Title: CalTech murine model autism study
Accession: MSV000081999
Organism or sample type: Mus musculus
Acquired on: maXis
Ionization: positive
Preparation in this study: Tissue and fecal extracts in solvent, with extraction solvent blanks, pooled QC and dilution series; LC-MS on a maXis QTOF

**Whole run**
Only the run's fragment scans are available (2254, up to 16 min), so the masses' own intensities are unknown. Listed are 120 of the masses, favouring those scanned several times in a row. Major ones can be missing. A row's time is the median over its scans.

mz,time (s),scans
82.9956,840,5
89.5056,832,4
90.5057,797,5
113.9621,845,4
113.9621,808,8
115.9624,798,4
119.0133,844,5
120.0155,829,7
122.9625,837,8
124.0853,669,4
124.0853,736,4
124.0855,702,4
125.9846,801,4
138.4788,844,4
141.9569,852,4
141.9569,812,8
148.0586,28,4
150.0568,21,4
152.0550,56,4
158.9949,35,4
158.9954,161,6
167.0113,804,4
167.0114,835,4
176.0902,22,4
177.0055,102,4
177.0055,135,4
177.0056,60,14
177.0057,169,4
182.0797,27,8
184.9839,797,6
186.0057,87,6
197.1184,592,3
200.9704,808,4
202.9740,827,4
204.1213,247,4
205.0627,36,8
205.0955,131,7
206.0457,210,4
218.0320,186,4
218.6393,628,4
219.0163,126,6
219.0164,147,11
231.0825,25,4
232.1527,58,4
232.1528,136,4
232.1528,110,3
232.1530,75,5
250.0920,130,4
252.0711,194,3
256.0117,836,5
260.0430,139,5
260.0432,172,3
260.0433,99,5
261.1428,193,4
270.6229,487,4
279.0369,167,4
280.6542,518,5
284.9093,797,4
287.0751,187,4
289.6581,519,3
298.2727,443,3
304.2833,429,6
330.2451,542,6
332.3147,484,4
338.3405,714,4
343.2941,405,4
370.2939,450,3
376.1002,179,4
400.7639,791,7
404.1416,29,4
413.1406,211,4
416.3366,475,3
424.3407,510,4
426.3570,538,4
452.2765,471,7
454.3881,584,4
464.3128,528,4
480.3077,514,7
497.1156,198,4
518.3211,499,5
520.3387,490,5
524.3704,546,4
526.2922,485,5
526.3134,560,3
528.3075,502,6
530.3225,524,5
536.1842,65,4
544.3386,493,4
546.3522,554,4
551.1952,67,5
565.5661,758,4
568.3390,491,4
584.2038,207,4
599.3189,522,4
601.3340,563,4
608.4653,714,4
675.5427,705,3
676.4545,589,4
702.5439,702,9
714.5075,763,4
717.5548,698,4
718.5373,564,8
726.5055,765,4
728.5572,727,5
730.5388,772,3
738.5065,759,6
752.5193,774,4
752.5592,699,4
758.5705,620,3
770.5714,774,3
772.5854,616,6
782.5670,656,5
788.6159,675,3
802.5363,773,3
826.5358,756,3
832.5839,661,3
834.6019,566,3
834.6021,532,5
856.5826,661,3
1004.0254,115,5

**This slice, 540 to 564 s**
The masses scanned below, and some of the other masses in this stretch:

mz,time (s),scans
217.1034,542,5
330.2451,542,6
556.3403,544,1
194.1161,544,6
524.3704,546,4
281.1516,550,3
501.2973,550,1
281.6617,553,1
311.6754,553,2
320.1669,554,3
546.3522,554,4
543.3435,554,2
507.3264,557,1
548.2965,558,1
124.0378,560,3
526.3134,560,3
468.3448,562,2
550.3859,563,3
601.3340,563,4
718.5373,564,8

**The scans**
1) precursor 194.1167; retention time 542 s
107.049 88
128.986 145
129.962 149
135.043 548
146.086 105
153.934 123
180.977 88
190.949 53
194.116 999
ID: Peaks explained: 135.043 C8H7O2+, 107.049 C7H7O+. Ion formula C11H16NO2+; adduct and structure open.

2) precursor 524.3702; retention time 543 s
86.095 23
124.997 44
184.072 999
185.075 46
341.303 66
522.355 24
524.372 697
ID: Assigned product ions: 341.303 C21H41O3+, 184.072 C5H15NO4P+. Ion formula C26H55NO7P+; adduct and structure open. Class: Glycerophospholipids.

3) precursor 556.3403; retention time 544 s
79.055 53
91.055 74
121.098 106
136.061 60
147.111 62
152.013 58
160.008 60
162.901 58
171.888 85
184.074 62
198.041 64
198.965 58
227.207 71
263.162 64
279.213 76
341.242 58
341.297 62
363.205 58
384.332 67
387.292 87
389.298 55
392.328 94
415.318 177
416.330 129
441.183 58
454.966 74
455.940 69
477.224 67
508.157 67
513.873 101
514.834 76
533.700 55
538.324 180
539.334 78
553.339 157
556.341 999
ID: Assigned ions: 538.324 C29H49NO6P+, 415.318 C27H43O3+. Level 4: C29H51NO7P+.

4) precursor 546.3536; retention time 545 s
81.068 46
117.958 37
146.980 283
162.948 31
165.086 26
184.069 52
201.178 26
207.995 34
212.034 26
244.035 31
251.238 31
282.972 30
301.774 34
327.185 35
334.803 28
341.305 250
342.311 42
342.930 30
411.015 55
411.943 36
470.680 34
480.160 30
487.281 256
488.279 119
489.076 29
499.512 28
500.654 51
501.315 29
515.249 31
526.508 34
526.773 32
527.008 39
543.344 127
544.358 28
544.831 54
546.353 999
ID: Ion formula C26H54NNaO7P+; adduct and structure open. This ion alone may not settle the call.

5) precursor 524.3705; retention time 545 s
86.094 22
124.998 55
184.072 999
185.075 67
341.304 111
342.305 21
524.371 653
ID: Fragments: 341.304 C21H41O3+, 184.072 C5H15NO4P+. Ion formula C26H55NO7P+; adduct and structure open. Class: Glycerophospholipids.

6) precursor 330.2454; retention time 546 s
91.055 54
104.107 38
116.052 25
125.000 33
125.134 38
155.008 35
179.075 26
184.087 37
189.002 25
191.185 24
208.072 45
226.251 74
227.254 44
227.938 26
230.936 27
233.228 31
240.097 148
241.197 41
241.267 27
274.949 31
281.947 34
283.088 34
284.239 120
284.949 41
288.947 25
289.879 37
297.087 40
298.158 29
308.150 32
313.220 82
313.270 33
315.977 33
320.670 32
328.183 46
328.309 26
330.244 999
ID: Losses from the precursor: CH2O2 to 284.239.

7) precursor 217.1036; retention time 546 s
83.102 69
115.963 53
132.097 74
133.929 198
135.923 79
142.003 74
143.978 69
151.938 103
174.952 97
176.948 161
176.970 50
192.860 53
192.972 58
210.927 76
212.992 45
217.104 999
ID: Reads as inorganic or metal-containing ion. A better scan would help confirm this.

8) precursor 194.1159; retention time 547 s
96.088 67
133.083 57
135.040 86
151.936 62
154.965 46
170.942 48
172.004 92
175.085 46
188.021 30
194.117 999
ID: Ion formula C11H16NO2+; adduct and structure open. A better scan would help confirm this.

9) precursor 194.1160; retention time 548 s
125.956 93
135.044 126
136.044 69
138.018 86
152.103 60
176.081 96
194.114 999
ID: Ion formula C11H16NO2+; adduct and structure open. A better scan would help confirm this.

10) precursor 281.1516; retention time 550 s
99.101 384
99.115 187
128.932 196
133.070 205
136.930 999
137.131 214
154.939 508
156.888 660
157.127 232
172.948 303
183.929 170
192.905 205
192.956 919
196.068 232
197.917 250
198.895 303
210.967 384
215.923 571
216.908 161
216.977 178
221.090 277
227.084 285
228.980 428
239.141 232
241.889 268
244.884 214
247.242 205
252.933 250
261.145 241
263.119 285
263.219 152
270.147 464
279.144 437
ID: Losses from the precursor: HF to 261.145, C2H2O to 239.141.

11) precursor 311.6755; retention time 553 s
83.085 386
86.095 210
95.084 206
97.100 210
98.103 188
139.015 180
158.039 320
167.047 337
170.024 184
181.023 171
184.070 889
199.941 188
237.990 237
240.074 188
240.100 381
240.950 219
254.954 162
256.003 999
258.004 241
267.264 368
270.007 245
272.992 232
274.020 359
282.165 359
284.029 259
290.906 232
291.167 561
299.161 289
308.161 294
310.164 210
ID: No annotation.

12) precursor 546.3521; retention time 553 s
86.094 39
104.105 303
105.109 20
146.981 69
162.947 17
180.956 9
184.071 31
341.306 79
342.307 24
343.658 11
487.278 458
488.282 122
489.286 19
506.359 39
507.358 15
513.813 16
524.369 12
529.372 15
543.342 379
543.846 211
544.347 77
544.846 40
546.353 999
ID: Peaks explained: 506.359 C26H53NO6P+, 487.278 C23H45NaO7P+, 146.981 C2H5NaO4P+, 104.105 C5H14NO+, 86.094 C5H12N+. Probably LPC 18:0, C26H54NO7P, as [M+Na]+.

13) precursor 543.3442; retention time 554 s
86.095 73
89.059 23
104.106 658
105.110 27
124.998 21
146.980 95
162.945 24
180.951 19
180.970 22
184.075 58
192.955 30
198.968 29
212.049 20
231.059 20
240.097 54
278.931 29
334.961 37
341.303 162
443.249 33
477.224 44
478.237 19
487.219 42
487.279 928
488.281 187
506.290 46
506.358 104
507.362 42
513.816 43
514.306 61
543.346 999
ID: Losses from the precursor: C4H8 to 487.279.

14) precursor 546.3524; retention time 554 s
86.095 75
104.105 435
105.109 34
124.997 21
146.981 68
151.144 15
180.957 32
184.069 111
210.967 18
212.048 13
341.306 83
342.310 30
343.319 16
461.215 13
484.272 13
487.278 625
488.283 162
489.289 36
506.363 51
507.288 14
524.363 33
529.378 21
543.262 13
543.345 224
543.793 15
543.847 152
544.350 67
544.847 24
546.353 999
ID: Assigned ions: 487.278 C23H45NaO7P+, 104.105 C5H14NO+, 86.095 C5H12N+. Probably LPC 18:0, C26H54NO7P, as [M+Na]+.

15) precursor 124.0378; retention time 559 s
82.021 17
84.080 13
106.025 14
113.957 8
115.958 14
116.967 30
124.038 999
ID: Tentative composition C6H6NO2+. A better scan would help confirm this.

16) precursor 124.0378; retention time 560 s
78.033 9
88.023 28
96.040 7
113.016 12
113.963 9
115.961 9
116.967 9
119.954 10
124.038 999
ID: Tentative composition C6H6NO2+. A better scan would help confirm this.

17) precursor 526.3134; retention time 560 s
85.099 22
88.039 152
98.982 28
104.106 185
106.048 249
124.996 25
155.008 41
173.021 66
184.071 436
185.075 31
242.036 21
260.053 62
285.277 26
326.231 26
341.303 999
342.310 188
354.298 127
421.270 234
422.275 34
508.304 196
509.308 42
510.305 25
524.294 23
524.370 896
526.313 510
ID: Assigned product ions: 341.303 C21H41O3+, 184.071 C5H15NO4P+, 106.048 C3H8NO3+. Probably LPS 18:0, C24H48NO9P, as [M+H]+.

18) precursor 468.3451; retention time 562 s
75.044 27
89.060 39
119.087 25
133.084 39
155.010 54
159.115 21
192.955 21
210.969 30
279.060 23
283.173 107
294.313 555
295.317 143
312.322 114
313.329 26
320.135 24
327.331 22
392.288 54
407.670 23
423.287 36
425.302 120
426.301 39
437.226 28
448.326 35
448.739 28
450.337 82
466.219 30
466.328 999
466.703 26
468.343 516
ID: Fragment formulas: 425.302 C21H46O6P+, 392.288 C20H43NO4P+, 312.322 C20H42NO+, 294.313 C20H40N+, 155.010 C3H8O5P+. Ion formula C23H51NO6P+; adduct and structure open.

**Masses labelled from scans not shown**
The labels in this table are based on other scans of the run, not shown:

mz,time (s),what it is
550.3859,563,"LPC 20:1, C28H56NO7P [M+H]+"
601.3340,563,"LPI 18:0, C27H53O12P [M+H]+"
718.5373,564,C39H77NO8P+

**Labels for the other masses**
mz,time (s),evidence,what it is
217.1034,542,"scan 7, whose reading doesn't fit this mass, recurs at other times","not assigned (perhaps background, or a peak's tail)"
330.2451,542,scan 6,not assigned
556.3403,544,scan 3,C29H51NO7P+
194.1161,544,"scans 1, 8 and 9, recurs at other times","C11H16NO2+ (perhaps background, or a peak's tail)"
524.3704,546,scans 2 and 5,C26H55NO7P+
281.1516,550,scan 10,not assigned
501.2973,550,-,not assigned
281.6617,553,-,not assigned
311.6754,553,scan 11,not assigned
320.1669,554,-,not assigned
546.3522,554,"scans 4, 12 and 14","likely LPC 18:0, C26H54NO7P [M+Na]+"
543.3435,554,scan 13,not assigned
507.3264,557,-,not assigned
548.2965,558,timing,probably [M+Na]+ of the molecule that gives 526.3134 (likely LPS 18:0)
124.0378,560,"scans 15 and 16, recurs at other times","tentatively C6H6NO2+ (perhaps background, or a peak's tail)"
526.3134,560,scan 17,"likely LPS 18:0, C24H48NO9P [M+H]+"
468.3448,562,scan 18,probably C23H51NO6P+

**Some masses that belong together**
- At 560 s, 2 masses probably come from one molecule, likely LPS 18:0 (C24H48NO9P): 526.3134 [M+H]+ and 548.2965 [M+Na]+.